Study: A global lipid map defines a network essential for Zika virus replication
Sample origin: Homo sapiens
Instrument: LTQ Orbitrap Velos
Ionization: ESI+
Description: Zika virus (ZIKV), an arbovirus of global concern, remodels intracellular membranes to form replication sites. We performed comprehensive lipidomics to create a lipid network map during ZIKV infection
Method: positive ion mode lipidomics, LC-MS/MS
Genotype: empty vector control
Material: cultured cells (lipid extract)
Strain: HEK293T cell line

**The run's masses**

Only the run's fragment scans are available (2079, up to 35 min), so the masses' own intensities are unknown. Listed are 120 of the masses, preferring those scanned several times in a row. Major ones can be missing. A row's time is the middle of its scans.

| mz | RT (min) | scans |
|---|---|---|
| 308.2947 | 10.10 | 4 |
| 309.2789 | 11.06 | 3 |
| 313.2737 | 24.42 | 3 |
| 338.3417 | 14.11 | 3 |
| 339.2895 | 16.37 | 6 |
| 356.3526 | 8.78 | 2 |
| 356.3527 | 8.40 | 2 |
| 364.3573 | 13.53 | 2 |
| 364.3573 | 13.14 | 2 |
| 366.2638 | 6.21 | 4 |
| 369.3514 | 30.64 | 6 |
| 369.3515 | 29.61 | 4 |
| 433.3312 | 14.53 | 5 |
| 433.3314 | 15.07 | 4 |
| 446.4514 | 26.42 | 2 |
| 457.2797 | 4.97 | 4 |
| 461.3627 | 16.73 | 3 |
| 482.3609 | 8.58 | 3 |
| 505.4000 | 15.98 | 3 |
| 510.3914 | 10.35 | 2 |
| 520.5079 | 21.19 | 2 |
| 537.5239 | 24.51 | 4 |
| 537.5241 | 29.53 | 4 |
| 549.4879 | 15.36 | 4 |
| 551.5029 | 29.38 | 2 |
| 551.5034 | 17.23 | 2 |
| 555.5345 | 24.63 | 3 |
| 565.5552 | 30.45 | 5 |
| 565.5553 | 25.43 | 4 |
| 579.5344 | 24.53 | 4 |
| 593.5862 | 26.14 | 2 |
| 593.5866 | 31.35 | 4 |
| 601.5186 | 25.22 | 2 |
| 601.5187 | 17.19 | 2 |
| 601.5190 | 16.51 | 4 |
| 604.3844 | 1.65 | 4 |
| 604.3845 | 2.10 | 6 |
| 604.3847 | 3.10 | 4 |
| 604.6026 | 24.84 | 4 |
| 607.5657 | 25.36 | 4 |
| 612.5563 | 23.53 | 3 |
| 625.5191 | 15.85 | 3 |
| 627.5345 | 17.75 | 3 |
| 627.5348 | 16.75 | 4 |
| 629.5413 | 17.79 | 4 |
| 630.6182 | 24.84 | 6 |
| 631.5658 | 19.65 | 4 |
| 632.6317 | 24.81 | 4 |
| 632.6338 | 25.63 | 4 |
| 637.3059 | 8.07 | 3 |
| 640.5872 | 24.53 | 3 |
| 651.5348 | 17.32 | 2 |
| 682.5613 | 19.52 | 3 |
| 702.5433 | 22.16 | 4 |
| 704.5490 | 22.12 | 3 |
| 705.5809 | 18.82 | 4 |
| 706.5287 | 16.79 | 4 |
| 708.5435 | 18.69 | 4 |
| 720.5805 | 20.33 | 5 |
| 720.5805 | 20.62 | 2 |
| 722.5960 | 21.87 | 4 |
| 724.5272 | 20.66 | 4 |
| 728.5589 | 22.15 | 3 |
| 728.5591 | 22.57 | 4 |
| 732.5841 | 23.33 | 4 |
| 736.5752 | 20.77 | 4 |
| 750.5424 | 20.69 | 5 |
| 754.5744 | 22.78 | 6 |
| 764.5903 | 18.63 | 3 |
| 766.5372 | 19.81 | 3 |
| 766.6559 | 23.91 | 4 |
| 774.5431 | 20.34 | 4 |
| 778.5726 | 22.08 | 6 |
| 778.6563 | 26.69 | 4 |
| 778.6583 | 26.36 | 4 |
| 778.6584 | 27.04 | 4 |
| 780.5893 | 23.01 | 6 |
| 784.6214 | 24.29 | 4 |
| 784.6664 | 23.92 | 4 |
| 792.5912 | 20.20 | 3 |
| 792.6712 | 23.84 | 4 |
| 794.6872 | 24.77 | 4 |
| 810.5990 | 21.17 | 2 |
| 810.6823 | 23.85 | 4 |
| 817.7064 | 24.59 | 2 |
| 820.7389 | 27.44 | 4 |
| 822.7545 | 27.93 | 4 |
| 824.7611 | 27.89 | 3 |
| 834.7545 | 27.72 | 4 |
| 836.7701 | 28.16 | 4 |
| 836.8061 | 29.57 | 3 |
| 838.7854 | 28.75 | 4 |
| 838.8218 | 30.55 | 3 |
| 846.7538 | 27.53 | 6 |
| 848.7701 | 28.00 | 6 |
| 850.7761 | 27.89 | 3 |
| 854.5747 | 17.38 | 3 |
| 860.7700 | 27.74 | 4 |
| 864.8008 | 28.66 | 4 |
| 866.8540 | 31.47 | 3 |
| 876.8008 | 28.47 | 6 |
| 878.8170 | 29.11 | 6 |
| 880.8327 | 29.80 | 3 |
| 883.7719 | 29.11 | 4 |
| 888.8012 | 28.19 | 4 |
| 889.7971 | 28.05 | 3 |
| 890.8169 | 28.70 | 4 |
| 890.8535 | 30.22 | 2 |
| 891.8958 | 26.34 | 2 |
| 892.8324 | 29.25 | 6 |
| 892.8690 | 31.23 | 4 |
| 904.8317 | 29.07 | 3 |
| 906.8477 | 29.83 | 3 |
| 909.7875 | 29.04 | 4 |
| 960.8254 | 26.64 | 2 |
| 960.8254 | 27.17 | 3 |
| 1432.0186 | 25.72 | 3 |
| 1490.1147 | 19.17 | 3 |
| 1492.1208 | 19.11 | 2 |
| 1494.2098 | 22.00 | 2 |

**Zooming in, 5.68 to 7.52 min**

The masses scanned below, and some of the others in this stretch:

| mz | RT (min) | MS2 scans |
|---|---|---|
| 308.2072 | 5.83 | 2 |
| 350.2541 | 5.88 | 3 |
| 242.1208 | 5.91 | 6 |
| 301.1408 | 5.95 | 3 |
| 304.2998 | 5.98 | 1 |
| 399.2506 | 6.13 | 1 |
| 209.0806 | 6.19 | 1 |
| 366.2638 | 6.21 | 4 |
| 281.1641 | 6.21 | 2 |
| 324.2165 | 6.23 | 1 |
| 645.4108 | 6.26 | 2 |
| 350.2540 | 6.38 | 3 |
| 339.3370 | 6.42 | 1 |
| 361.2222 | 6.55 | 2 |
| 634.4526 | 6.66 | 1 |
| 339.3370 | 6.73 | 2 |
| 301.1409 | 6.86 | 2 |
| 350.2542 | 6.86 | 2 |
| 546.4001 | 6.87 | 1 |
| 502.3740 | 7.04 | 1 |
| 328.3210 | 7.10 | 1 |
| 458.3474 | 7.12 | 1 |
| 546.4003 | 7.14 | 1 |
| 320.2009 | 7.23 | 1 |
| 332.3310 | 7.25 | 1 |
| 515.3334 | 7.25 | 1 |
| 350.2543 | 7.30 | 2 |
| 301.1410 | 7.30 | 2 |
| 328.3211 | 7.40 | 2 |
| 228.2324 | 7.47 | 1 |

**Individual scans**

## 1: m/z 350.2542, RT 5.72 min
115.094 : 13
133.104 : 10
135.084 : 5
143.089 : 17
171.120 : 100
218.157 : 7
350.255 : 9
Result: Ranked ion formulas (unconfirmed): C18H40NOS2+, score 0.18.

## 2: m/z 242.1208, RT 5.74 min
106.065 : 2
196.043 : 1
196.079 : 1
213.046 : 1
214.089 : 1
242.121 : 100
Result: Ion C12H20NO2S+, likely [M+H]+ of C12H19NO2S; structure open.
Peak formulas, by exact mass:
106.065 = C7H8N+
196.079 = C10H14NOS+
214.089 = C10H16NO2S+
242.121 = C12H20NO2S+ (precursor)

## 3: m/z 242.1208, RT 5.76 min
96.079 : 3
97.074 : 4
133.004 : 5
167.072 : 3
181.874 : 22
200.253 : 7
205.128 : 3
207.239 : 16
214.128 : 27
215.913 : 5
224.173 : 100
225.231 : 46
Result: Best ion formula, uncertain: C12H20NO2S+. A better scan would help confirm this. Some main peaks are unassigned, so the spectrum may be mixed.

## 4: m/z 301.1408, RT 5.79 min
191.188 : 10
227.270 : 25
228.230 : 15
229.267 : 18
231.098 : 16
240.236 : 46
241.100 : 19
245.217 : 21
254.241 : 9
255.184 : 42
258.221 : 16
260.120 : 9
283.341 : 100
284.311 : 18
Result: Ion formula C16H22NaO4+; adduct and structure open. Another ion of the same compound would help confirm this. Some main peaks are unassigned, so the spectrum may be mixed.

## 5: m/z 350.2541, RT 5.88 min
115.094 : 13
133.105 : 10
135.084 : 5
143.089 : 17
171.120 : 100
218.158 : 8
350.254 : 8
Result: Ranked ion formulas (unconfirmed): C18H40NOS2+, score 0.18.

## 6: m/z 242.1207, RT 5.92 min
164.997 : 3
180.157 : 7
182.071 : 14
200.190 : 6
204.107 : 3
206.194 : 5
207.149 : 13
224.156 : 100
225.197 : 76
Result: Best ion formula, uncertain: C12H20NO2S+. A better scan would help confirm this. Some main peaks are unassigned, so the spectrum may be mixed.

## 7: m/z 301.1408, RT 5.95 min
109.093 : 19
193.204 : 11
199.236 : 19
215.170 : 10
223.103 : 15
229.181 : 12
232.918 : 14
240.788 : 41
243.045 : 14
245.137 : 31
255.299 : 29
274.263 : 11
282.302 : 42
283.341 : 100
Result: Ion formula C16H22NaO4+; adduct and structure open. Another ion of the same compound would help confirm this. Some main peaks are unassigned, so the spectrum may be mixed.

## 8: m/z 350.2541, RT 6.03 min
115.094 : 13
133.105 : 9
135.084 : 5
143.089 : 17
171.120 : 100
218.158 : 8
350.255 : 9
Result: Ranked ion formulas (unconfirmed): C18H40NOS2+, score 0.18.

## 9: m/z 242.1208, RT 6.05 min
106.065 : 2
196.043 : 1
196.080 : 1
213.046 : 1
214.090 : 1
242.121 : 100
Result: Ion C12H20NO2S+, likely [M+H]+ of C12H19NO2S; structure open.
Peak formulas, by exact mass:
106.065 = C7H8N+
196.080 = C10H14NOS+
214.090 = C10H16NO2S+
242.121 = C12H20NO2S+ (precursor)

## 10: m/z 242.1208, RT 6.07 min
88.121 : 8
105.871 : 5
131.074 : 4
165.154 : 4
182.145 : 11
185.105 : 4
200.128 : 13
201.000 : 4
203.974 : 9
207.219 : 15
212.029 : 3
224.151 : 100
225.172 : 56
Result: Best ion formula, uncertain: C12H20NO2S+. A better scan would help confirm this. Some main peaks are unassigned, so the spectrum may be mixed.

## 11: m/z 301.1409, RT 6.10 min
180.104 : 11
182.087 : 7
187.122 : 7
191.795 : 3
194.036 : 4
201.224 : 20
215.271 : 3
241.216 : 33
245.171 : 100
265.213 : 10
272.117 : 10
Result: Best ion formula, uncertain: C16H22NaO4+. Another ion of the same compound would help confirm this. Some main peaks are unassigned, so the spectrum may be mixed.

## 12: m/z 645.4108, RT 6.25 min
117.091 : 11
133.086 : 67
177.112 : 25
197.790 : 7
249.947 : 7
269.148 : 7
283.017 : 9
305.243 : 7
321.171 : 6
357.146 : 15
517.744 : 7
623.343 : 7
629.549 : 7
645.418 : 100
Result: Low-mass fragments fit 133.086 C6H13O3+, 117.091 C6H13O2+. Commonly read as 133.086 (polyethylene glycol unit), though other structures fit. Ranked ion formulas (unconfirmed): C36H57N2O8+, score 0.20.

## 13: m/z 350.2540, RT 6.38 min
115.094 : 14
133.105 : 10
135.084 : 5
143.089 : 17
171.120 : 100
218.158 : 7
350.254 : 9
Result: Ranked ion formulas (unconfirmed): C18H40NOS2+, score 0.17.

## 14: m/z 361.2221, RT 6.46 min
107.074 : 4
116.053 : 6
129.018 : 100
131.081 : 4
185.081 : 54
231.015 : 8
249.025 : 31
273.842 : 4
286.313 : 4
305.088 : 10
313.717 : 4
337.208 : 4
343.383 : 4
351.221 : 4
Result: [M+H]+ of C18H32O7; best candidate, uncertain: Tributyl citrate, CCCCOC(=O)CC(O)(CC(=O)OCCCC)C(=O)OCCCC. A better scan would help confirm this.
Ranked candidates for C18H32O7 [M+H]+:
Tributyl citrate, CCCCOC(=O)CC(O)(CC(=O)OCCCC)C(=O)OCCCC (59%)
tris(2-methylpropyl) 2-hydroxypropane-1,2,3-tricarboxylate, CC(C)COC(=O)CC(O)(CC(=O)OCC(C)C)C(=O)OCC(C)C (4%)
something else (37%)
Peak formulas, by exact mass:
129.018 = C5H5O4+
185.081 = C9H13O4+

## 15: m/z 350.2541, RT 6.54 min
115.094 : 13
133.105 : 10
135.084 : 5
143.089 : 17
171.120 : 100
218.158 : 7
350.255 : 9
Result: Ranked ion formulas (unconfirmed): C18H40NOS2+, score 0.18.

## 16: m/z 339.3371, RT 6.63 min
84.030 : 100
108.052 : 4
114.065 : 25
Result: Ion formula C21H43N2O+; adduct and structure open. A better scan would help confirm this. Some main peaks are unassigned, so the spectrum may be mixed.

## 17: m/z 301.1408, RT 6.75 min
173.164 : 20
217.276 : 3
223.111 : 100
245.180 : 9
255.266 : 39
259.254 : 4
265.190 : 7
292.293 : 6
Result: Best ion formula, uncertain: C16H22NaO4+.

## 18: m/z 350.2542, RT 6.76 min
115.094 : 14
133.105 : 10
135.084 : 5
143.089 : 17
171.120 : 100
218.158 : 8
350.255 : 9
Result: Ranked ion formulas (unconfirmed): C18H40NOS2+, score 0.21.

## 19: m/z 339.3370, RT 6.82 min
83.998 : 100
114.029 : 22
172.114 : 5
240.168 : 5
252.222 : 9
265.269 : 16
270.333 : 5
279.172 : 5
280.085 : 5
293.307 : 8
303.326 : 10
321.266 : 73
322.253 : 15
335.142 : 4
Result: Ion formula C21H43N2O+; adduct and structure open. A better scan would help confirm this. Some main peaks are unassigned, so the spectrum may be mixed.

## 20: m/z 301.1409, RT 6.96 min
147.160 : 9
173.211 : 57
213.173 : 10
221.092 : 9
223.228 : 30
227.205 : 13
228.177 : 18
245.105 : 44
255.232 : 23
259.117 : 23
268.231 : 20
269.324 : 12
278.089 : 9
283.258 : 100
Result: Ion formula C16H22NaO4+; adduct and structure open. Another ion of the same compound would help confirm this. Some main peaks are unassigned, so the spectrum may be mixed.

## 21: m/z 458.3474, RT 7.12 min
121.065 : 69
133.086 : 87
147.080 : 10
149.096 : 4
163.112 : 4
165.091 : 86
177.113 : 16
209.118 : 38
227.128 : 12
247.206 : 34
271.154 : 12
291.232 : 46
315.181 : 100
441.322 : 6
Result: Ion C25H48NO6+, likely [M+NH4]+ of C25H44O6; structure open. Class: Benzene and substituted derivatives.
Ranked candidates for C25H44O6 [M+NH4]+:
CCCCCCC(C)(C)c1ccc(OCCOCCOCCOCCOCCO)cc1 (43%)
CCCCCCCCCc1ccc(OCCOCCOCCOCCOCCO)cc1 (11%)
CCCCCC(C)(CC)c1ccc(OCCOCCOCCOCCOCCO)cc1 (4%)
CCC(C)CCC(CC)c1ccc(OCCOCCOCCOCCOCCO)cc1 (4%)
something else (38%)
Peak formulas, by exact mass:
121.065 = C8H9O+
147.080 = C10H11O+
163.112 = C11H15O+
165.091 = C10H13O2+
209.118 = C12H17O3+
227.128 = C12H19O4+
247.206 = C17H27O+
271.154 = C14H23O5+
315.181 = C16H27O6+
441.322 = C25H45O6+

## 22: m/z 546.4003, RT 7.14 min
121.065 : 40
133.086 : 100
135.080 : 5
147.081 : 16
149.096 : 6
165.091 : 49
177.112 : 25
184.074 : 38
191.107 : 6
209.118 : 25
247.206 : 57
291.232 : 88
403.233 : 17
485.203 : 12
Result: Ranked ion formulas (unconfirmed): C29H56NO8+, score 0.88. If C29H56NO8+: fragments: 403.233 C20H35O8+, 291.232 C19H31O2+, 247.206 C17H27O+, 209.118 C12H17O3+, 191.107 C12H15O2+, 165.091 C10H13O2+, 149.096 C10H13O+, 147.081 C10H11O+, 135.080 C9H11O+, 121.065 C8H9O+.

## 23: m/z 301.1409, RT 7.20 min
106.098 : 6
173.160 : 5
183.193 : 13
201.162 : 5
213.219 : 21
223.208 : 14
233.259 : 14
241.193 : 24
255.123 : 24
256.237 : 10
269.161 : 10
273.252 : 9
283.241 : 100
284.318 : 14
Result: Ion formula C16H22NaO4+; adduct and structure open. Another ion of the same compound would help confirm this.

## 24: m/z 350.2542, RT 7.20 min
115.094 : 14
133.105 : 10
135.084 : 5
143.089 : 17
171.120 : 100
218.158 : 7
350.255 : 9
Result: Ranked ion formulas (unconfirmed): C18H40NOS2+, score 0.20.

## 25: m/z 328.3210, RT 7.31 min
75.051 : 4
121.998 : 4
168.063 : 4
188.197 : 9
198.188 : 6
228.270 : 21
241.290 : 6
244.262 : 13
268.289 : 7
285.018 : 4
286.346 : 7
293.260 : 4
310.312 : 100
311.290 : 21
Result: Ion formula C20H42NO2+; adduct and structure open.
Peak formulas, by exact mass:
228.270 = C15H34N+
241.290 = C17H37+
310.312 = C20H40NO+

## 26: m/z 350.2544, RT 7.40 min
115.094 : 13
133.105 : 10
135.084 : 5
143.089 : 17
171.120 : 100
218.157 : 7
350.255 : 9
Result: Ranked ion formulas (unconfirmed): C18H40NOS2+, score 0.17.

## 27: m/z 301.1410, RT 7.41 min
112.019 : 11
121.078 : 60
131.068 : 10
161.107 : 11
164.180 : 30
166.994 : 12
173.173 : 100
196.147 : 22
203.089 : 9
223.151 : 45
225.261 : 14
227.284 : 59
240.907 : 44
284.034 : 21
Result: Ion formula C16H22NaO4+; adduct and structure open. Another ion of the same compound would help confirm this.

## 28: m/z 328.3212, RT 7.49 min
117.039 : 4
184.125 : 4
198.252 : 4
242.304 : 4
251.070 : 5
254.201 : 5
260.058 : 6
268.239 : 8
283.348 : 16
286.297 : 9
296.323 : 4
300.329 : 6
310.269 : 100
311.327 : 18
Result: Best ion formula, uncertain: C20H42NO2+. Some main peaks are unassigned, so the spectrum may be mixed.

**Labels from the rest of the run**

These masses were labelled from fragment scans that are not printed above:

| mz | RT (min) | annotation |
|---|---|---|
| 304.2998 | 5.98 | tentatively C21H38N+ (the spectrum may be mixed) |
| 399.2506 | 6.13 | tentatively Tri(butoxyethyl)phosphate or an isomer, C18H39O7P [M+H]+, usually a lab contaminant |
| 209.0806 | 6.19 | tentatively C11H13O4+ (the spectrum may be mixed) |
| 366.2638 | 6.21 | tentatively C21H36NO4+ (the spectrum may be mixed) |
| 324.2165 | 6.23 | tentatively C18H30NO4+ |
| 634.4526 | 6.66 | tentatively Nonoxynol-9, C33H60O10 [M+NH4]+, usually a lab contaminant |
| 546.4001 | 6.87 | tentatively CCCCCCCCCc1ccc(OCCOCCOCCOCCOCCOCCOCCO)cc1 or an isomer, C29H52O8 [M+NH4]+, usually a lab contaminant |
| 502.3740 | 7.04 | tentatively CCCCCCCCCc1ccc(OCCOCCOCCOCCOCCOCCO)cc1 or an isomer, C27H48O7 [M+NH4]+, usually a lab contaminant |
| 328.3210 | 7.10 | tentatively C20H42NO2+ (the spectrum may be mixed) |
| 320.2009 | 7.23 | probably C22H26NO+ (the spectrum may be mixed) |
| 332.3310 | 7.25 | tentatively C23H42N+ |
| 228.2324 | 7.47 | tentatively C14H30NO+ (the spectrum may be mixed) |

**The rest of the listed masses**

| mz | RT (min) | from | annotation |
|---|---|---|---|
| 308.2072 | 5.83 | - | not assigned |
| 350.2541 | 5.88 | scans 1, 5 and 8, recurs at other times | not assigned (perhaps background, or a peak's tail) |
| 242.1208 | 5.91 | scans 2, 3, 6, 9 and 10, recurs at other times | probably C12H19NO2S [M+H]+ (perhaps background, or a peak's tail) |
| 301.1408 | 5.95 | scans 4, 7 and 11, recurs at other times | probably C16H22NaO4+ (the spectrum may be mixed) (perhaps background, or a peak's tail) |
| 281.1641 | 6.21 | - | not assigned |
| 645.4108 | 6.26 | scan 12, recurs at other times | not assigned (perhaps background, or a peak's tail) |
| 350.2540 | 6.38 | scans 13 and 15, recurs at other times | not assigned (perhaps background, or a peak's tail) |
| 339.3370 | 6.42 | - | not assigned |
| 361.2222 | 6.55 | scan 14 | tentatively Tributyl citrate, C18H32O7 [M+H]+, usually a lab contaminant |
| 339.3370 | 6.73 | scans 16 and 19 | probably C21H43N2O+ (the spectrum may be mixed) |
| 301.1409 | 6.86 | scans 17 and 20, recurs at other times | tentatively C16H22NaO4+ (perhaps background, or a peak's tail) |
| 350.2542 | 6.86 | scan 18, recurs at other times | not assigned (perhaps background, or a peak's tail) |
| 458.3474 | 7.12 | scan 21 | probably C25H44O6 [M+NH4]+ |
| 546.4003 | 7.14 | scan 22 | not assigned |
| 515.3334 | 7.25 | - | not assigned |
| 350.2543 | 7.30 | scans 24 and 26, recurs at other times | not assigned (perhaps background, or a peak's tail) |
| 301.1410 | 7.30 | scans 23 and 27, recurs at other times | probably C16H22NaO4+ (perhaps background, or a peak's tail) |
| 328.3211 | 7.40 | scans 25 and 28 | C20H42NO2+ |